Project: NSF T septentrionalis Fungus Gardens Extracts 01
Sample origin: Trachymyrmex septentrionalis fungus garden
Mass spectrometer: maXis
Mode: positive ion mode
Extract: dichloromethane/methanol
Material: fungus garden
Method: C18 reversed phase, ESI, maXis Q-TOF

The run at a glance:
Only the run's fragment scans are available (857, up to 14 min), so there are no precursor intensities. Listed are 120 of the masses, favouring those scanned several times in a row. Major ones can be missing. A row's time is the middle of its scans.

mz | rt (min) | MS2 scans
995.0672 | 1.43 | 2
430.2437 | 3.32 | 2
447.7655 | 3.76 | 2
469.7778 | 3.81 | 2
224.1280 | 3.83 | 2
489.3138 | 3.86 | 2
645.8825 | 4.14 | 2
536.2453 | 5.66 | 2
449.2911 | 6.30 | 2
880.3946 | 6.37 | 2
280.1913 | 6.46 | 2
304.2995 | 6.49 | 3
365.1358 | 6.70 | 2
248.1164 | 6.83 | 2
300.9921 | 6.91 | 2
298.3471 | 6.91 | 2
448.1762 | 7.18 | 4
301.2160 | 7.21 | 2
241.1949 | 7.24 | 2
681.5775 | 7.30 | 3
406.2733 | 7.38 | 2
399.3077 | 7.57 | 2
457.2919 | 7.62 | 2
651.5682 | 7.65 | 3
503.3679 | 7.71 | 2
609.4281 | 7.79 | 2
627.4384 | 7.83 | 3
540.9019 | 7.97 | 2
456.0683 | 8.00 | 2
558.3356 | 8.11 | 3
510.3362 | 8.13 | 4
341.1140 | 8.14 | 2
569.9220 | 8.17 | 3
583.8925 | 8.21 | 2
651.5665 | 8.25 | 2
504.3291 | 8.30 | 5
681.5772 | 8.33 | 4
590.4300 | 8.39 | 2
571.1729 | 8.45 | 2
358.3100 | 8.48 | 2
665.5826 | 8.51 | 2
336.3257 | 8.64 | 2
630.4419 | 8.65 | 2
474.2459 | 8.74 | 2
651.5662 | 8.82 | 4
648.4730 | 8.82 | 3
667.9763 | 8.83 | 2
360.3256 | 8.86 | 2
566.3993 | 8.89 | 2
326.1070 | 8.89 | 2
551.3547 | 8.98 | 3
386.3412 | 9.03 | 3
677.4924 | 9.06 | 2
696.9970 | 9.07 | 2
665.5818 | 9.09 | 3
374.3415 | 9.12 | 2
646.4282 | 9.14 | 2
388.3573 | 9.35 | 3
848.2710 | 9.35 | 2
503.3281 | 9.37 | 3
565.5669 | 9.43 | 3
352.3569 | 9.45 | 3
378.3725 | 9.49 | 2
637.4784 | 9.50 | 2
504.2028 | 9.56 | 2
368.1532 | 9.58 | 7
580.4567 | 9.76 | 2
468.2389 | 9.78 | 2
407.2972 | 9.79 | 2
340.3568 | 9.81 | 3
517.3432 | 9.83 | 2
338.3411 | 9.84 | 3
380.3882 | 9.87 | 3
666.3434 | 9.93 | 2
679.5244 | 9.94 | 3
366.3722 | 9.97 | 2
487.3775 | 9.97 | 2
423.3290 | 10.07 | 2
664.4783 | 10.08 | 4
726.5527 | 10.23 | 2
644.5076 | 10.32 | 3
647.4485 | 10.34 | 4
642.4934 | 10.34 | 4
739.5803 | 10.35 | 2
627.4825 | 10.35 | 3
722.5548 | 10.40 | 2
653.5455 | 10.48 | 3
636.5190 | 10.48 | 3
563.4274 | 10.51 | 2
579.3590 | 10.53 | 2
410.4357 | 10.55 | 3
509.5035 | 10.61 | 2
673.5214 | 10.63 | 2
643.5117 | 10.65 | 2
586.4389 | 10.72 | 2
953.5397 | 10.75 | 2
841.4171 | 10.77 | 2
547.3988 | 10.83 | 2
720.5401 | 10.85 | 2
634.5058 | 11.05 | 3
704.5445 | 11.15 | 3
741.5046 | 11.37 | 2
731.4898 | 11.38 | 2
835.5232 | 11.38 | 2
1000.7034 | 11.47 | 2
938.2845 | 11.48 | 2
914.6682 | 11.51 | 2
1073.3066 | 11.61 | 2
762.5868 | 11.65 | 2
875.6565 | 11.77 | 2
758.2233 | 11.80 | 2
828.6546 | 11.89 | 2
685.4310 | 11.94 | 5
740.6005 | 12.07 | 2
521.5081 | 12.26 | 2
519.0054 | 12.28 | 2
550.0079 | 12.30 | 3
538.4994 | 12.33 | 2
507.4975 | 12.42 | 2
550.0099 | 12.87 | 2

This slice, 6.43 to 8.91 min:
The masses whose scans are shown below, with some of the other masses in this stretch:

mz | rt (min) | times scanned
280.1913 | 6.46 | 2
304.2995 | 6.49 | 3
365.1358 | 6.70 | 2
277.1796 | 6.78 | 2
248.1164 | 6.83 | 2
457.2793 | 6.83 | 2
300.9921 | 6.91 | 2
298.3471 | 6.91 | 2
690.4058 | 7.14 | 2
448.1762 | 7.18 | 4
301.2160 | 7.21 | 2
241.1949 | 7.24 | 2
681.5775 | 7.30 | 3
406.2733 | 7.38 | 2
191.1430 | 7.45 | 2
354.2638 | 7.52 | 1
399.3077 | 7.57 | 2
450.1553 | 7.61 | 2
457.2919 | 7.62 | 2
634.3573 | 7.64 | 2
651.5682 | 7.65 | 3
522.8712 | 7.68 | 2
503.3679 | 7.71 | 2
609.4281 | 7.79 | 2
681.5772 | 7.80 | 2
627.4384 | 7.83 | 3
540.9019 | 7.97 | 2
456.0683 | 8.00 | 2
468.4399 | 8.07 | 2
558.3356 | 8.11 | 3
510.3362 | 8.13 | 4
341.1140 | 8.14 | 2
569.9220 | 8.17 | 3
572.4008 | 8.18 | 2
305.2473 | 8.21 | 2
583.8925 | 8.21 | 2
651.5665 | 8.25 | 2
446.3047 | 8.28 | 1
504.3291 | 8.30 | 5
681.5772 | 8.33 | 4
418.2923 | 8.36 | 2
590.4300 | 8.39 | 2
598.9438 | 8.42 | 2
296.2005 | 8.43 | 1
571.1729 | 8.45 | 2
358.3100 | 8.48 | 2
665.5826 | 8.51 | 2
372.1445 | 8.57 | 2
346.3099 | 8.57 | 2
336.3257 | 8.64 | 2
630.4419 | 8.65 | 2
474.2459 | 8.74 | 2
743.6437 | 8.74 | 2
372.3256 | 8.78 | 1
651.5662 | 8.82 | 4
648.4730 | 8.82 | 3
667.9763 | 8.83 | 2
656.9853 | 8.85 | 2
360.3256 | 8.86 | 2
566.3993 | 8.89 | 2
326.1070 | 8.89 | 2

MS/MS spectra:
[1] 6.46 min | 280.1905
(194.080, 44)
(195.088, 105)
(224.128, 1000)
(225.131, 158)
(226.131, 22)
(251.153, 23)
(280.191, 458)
C16H26NO3+; most likely C16H25NO3 as [M+H]+. No structure assigned. Estimated probability 0.96.
Peak formulas, by exact mass: 280.191 C16H26NO3+ (precursor) | 224.128 C12H18NO3+ | 195.088 C10H13NO3+•

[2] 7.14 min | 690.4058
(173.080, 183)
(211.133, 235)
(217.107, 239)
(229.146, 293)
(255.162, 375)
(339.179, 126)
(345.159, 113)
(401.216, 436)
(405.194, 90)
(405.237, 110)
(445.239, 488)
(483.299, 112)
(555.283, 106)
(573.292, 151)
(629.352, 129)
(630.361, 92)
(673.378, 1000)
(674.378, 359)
Ion formula C34H60NO13+; adduct and structure open. Estimated probability 0.97.
Peak formulas, by exact mass: 673.378 C34H57O13+ | 629.352 C32H53O12+ | 573.292 C28H45O12+ | 401.216 C20H33O8+ | 339.179 C18H27O6+ | 255.162 C17H21NO+• | 229.146 C15H19NO+• | 217.107 C10H17O5+ | 211.133 C12H19O3+ | 173.080 C8H13O4+

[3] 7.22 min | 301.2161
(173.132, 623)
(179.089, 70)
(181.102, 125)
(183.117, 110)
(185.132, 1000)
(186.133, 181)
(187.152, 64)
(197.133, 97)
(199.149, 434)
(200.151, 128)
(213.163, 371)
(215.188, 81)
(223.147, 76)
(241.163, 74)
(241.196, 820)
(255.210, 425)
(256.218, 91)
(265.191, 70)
C20H29O2+; most likely C20H28O2 as [M+H]+. No structure assigned. Estimated probability 0.95.
Peak formulas, by exact mass: 255.210 C19H27+ | 241.196 C18H25+ | 223.147 C17H19+ | 213.163 C16H21+ | 197.133 C15H17+ | 185.132 C14H17+ | 183.117 C14H15+ | 173.132 C13H17+
Possible structures for C20H28O2 [M+H]+ (probability): dehydroabietic acid, CC(C)c1ccc2c(c1)CCC1C(C)(C(=O)O)CCCC21C, p=0.11 | CC(C)c1ccc2c(c1)CC(O)C1C(C)(C=O)CCCC21C, p=0.04 | CC(C)c1ccc2c(c1)CCC1C2(C)CCC(O)C1(C)C=O, p=0.04 | other, p=0.81

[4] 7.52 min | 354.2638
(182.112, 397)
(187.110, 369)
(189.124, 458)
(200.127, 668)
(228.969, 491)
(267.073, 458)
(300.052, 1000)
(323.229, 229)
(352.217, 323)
Best ion formula, uncertain: C20H36NO4+. Some main peaks are unassigned, so the spectrum may be mixed.

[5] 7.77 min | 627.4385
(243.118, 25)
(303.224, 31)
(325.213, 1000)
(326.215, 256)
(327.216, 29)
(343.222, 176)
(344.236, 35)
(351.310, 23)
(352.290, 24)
Ion formula C40H60NaO4+; adduct and structure open. Estimated probability 0.98.
Peak formulas, by exact mass: 325.213 C20H30NaO2+

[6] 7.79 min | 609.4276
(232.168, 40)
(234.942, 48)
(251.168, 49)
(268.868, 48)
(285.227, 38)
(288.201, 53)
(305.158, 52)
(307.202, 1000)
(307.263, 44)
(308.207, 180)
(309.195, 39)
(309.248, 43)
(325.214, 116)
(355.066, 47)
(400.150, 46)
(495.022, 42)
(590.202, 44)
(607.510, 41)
Ion formula C40H58NaO3+; adduct and structure open. Another ion of the same compound would help confirm this. Estimated probability 0.94.
Peak formulas, by exact mass: 325.214 C20H30NaO2+ | 307.263 C20H35O2+ | 307.202 C20H28NaO+

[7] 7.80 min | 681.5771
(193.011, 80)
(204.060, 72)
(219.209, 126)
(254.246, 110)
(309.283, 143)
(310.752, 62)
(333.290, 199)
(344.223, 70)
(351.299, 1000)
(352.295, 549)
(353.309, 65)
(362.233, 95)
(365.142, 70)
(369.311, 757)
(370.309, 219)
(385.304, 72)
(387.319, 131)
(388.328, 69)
Ion formula C40H77N2O6+; adduct and structure open. Estimated probability 0.93. Class: Carboxylic acids and derivatives.
Peak formulas, by exact mass: 385.304 C21H41N2O4+ | 370.309 C25H40NO+ | 369.311 C21H41N2O3+ | 362.233 C21H32NO4+ | 351.299 C21H39N2O2+ | 344.223 C21H30NO3+ | 333.290 C21H37N2O+
Possible structures for C40H76N2O6 [M+H]+ (probability): CCCCCCCCCCCCCC(CC(=O)NC(CCCN)C(=O)O)OC(=O)C(O)CCCCCCCCC1CC1CCCCCC, p=0.20 | CCCCCCCCCCCCCC(CC(=O)NC(CCCN)C(=O)O)OC(=O)CC(O)CCCCCCCC1CC1CCCCCC, p=0.06 | other, p=0.74

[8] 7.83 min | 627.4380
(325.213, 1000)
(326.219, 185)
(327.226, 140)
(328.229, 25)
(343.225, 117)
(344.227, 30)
Ion formula C40H60NaO4+; adduct and structure open. Estimated probability 0.98.
Peak formulas, by exact mass: 325.213 C20H30NaO2+

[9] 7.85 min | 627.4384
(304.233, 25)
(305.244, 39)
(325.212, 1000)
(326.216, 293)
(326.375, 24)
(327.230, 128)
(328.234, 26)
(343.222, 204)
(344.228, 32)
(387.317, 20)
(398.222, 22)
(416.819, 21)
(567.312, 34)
Ion formula C40H60NaO4+; adduct and structure open. Estimated probability 0.98.
Peak formulas, by exact mass: 343.222 C20H32NaO3+ | 325.212 C20H30NaO2+

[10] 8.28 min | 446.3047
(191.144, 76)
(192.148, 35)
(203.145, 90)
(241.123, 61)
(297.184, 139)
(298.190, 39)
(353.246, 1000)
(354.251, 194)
Formula candidates: C22H44N3O4S+ 0.11. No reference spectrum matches.

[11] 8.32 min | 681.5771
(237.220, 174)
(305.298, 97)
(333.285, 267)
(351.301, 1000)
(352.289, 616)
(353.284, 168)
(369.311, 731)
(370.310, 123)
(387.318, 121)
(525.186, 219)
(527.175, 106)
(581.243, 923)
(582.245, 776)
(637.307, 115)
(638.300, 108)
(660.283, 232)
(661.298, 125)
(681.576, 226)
C40H77N2O6+; most likely C40H76N2O6 as [M+H]+. No structure assigned.

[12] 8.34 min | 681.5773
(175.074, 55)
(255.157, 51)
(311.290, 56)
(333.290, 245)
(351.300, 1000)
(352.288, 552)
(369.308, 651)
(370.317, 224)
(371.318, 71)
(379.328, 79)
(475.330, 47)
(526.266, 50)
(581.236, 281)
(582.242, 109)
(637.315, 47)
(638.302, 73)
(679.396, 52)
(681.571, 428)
Best ion formula, uncertain: C40H77N2O6+. Estimated probability 0.83.
Peak formulas, by exact mass: 681.571 C40H77N2O6+ (precursor) | 352.288 C24H36N2+• | 351.300 C21H39N2O2+ | 333.290 C21H37N2O+ | 175.074 C11H11O2+
Possible structures for C40H76N2O6 [M+H]+ (probability): CCCCCCCCCCCCCC(CC(=O)NC(CCCN)C(=O)O)OC(=O)C(O)CCCCCCCCC1CC1CCCCCC, p=0.20 | CCCCCCCCCCCCCC(CC(=O)NC(CCCN)C(=O)O)OC(=O)CC(O)CCCCCCCC1CC1CCCCCC, p=0.06 | other, p=0.74

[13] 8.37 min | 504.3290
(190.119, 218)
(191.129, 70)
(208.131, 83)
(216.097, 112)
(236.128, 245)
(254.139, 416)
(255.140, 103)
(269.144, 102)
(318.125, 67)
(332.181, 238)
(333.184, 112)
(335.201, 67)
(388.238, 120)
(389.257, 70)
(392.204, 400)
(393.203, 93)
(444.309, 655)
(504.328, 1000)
C27H47NNaO6+; most likely C27H47NO6 as [M+Na]+. No structure assigned. This scan alone may not settle the call. Estimated probability 0.89.
Peak formulas, by exact mass: 504.328 C27H47NNaO6+ (precursor) | 444.309 C25H43NNaO4+ | 392.204 C19H31NNaO6+ | 254.139 C13H20NO4+ | 236.128 C13H18NO3+ | 208.131 C10H19NNaO2+ | 191.129 C9H19O4+ | 190.119 C10H17NNaO+

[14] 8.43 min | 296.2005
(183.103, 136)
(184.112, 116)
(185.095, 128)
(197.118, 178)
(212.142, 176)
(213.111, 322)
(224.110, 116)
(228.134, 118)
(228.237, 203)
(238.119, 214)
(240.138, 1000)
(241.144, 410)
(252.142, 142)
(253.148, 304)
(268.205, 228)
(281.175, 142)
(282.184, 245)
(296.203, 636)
Mass differences fit CO to 268.205, C4H8 to 240.138. No confident formula. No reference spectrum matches.

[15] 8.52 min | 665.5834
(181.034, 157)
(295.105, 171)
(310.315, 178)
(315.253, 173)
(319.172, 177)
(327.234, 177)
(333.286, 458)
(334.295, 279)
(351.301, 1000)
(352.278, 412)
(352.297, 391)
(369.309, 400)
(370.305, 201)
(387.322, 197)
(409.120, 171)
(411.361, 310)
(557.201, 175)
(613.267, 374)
Best ion formula, uncertain: C40H77N2O5+.

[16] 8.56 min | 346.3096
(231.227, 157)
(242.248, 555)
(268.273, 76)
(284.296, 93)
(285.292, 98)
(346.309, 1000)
Ion formula C23H40NO+; adduct and structure open. Estimated probability 0.90.
Peak formulas, by exact mass: 346.309 C23H40NO+ (precursor) | 242.248 C15H32NO+
Possible structures for C23H39NO [M+H]+ (probability): N-(2-phenylethyl)pentadecanamide, CCCCCCCCCCCCCCC(=O)NCCc1ccccc1, p=0.07 | other, p=0.93

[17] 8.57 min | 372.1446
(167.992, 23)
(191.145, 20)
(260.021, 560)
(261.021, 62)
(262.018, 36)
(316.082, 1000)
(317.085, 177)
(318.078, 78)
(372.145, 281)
C21H26NOS2+; most likely C21H25NOS2 as [M+H]+. No structure assigned. Estimated probability 0.93. Class: Benzothiazoles.
Peak formulas, by exact mass: 372.145 C21H26NOS2+ (precursor) | 316.082 C17H18NOS2+ | 260.021 C13H10NOS2+
Possible structures for C21H25NOS2 [M+H]+ (probability): CC(C)(C)c1cc(Sc2nc3ccccc3s2)cc(C(C)(C)C)c1O (in silico), p=0.19 | CC(C)(C)c1cc(Sc2nc3ccccc3s2)c(O)c(C(C)(C)C)c1 (in silico), p=0.04 | other, p=0.77

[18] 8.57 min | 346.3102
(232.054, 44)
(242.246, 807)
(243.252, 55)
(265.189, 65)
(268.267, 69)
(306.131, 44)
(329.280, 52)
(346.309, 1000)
Best ion formula, uncertain: C23H40NO+. Estimated probability 0.82.
Peak formulas, by exact mass: 346.309 C23H40NO+ (precursor) | 242.246 C15H32NO+
Possible structures for C23H39NO [M+H]+ (probability): N-(2-phenylethyl)pentadecanamide, CCCCCCCCCCCCCCC(=O)NCCc1ccccc1, p=0.07 | other, p=0.93

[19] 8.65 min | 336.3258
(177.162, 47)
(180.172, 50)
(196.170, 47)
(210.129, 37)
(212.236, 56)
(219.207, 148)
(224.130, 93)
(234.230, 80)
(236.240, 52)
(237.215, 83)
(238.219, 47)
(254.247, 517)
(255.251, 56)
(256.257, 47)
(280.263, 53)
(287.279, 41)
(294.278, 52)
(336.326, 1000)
Best ion formula, uncertain: C22H42NO+. Estimated probability 0.55.
Peak formulas, by exact mass: 336.326 C22H42NO+ (precursor) | 294.278 C19H36NO+ | 280.263 C18H34NO+ | 254.247 C16H32NO+ | 196.170 C12H22NO+

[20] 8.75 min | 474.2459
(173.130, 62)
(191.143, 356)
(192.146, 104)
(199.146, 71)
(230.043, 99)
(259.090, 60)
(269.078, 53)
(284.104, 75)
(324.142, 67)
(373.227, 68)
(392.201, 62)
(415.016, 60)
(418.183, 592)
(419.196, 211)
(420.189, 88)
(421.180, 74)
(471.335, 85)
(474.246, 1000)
Best ion formula, uncertain: C24H37NNaO7+. Estimated probability 0.57.
Peak formulas, by exact mass: 474.246 C24H37NNaO7+ (precursor) | 418.183 C20H29NNaO7+ | 269.078 C14H14NaO4+ | 230.043 C10H9NNaO4+ | 191.143 C13H19O+

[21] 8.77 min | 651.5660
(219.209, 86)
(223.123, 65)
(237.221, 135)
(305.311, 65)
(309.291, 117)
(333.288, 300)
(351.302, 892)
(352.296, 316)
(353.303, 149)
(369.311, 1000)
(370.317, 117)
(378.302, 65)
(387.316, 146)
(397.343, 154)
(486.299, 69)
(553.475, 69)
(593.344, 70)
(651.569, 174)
Best ion formula, uncertain: C39H75N2O5+. Estimated probability 0.57.
Peak formulas, by exact mass: 651.569 C39H75N2O5+ (precursor) | 553.475 C36H61N2O2+ | 397.343 C23H45N2O3+ | 369.311 C21H41N2O3+ | 351.302 C21H39N2O2+ | 333.288 C21H37N2O+ | 309.291 C19H37N2O+ | 237.221 C16H29O+ | 223.123 C15H15N2+
Possible structures for C39H74N2O5 [M+H]+ (probability): CCCCCCCCC=CCCCCCCCC(=O)OC(CCCCCCCC)CCCCCCC(=O)NC(CCCN)C(=O)O, p=0.15 | other, p=0.85

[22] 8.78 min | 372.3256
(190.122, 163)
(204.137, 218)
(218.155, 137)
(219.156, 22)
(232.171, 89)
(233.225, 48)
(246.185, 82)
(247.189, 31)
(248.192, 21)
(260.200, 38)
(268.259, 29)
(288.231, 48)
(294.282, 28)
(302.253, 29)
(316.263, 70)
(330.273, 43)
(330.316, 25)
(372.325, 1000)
Mass differences fit C2H2O to 330.316, C4H8 to 316.263. No confident formula. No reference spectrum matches.

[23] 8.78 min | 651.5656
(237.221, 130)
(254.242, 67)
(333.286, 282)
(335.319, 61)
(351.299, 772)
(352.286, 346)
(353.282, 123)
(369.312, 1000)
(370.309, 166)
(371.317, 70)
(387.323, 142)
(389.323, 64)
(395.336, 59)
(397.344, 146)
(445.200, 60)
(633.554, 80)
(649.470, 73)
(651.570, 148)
C39H75N2O5+; most likely C39H74N2O5 as [M+H]+. No structure assigned. Estimated probability 0.93.
Peak formulas, by exact mass: 651.570 C39H75N2O5+ (precursor) | 633.554 C39H73N2O4+ | 397.344 C23H45N2O3+ | 369.312 C21H41N2O3+ | 353.282 C25H37O+ | 352.286 C21H38NO3+ | 351.299 C21H39N2O2+ | 237.221 C16H29O+
Possible structures for C39H74N2O5 [M+H]+ (probability): CCCCCCCCC=CCCCCCCCC(=O)OC(CCCCCCCCCCCCC)CC(=O)NC(CCCN)C(=O)O (in silico), p=0.08 | CCCCCCCCC=CCCCCCCCC(=O)OC(CCCCCCCC)CCCCCCC(=O)NC(CCCN)C(=O)O, p=0.07 | other, p=0.85

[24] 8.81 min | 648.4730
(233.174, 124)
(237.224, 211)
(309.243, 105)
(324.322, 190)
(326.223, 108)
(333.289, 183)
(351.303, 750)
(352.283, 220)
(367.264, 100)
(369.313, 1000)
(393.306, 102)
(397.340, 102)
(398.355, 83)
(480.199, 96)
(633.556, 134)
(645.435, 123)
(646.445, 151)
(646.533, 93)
Formula candidates: C40H62N3O4+ 0.10. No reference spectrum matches.

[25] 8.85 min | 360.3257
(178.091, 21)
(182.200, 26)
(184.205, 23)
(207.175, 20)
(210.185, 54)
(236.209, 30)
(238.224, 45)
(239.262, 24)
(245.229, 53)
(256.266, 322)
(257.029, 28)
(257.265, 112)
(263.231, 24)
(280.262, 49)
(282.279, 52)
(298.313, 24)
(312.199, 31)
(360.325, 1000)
Best ion formula, uncertain: C24H42NO+. This scan alone may not settle the call.

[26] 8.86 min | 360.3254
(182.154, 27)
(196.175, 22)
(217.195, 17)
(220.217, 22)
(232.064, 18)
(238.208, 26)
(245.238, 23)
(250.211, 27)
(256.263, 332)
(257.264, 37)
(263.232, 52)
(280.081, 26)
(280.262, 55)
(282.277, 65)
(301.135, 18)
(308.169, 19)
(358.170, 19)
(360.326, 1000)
Best ion formula, uncertain: C24H42NO+. Estimated probability 0.87.
Peak formulas, by exact mass: 360.326 C24H42NO+ (precursor) | 280.262 C18H34NO+ | 256.263 C16H34NO+ | 217.195 C16H25+ | 182.154 C11H20NO+
Possible structures for C24H41NO [M+H]+ (probability): N-[(1R)-1-phenylethyl]hexadecanamide, CCCCCCCCCCCCCCCC(=O)NC(C)c1ccccc1, p=0.09 | C16 0 N-Acyl 2-phenylethylamine, CCCCCCCCCCCCCCCC(=O)NCCc1ccccc1, p=0.05 | other, p=0.86

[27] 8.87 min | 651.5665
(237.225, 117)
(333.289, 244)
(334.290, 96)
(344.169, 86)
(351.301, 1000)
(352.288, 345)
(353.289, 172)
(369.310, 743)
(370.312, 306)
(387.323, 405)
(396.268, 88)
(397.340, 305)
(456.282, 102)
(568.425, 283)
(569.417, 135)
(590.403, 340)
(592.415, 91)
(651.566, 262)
Formula candidates: C39H75N2O5+ 0.19. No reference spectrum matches.

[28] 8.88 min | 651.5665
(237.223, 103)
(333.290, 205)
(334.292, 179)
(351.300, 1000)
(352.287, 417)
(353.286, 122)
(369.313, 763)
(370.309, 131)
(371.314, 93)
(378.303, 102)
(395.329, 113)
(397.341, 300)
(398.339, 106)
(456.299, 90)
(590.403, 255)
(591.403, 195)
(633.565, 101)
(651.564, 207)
Formula candidates: C39H75N2O5+ 0.11. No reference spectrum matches.

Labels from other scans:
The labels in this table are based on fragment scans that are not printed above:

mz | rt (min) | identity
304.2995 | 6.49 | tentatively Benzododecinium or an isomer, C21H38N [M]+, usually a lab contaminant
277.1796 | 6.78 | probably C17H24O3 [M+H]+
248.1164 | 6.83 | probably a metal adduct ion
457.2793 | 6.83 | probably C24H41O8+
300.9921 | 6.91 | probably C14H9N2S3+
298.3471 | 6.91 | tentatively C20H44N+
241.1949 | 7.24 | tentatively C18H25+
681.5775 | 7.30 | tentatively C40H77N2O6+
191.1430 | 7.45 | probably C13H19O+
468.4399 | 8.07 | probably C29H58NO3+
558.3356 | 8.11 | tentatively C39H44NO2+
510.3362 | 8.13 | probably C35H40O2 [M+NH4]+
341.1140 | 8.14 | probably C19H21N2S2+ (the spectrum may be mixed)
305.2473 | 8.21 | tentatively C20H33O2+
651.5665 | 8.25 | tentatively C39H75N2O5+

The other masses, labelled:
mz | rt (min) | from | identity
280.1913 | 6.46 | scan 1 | probably C16H25NO3 [M+H]+
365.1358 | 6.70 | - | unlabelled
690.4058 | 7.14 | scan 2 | C34H60NO13+
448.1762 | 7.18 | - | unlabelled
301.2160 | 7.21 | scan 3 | probably C20H28O2 [M+H]+
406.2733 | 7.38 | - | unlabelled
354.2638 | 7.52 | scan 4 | tentatively C20H36NO4+ (the spectrum may be mixed)
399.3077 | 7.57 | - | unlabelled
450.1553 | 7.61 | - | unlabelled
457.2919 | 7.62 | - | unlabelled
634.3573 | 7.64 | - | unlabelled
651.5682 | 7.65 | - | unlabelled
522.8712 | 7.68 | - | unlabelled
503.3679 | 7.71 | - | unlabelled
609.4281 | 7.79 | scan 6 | probably C40H58NaO3+
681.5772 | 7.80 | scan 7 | C40H77N2O6+
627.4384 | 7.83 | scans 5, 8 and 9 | C40H60NaO4+
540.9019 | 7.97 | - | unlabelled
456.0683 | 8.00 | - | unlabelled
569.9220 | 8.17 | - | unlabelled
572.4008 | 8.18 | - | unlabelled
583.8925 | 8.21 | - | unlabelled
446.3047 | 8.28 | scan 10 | unlabelled
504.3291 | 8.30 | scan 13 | probably C27H47NO6 [M+Na]+
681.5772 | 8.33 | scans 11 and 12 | probably C40H76N2O6 [M+H]+
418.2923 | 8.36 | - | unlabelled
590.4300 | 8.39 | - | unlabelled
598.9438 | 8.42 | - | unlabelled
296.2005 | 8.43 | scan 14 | unlabelled
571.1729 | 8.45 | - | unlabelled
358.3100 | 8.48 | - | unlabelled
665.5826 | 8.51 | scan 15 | tentatively C40H77N2O5+
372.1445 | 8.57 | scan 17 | probably C21H25NOS2 [M+H]+
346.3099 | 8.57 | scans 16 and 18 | C23H40NO+
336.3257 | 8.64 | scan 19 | tentatively C22H42NO+
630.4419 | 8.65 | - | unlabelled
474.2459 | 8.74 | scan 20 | tentatively C24H37NNaO7+
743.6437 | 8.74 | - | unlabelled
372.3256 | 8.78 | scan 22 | unlabelled
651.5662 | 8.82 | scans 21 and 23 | probably C39H74N2O5 [M+H]+
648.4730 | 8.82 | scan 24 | unlabelled
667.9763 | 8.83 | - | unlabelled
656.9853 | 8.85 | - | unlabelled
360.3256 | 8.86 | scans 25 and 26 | tentatively C24H42NO+
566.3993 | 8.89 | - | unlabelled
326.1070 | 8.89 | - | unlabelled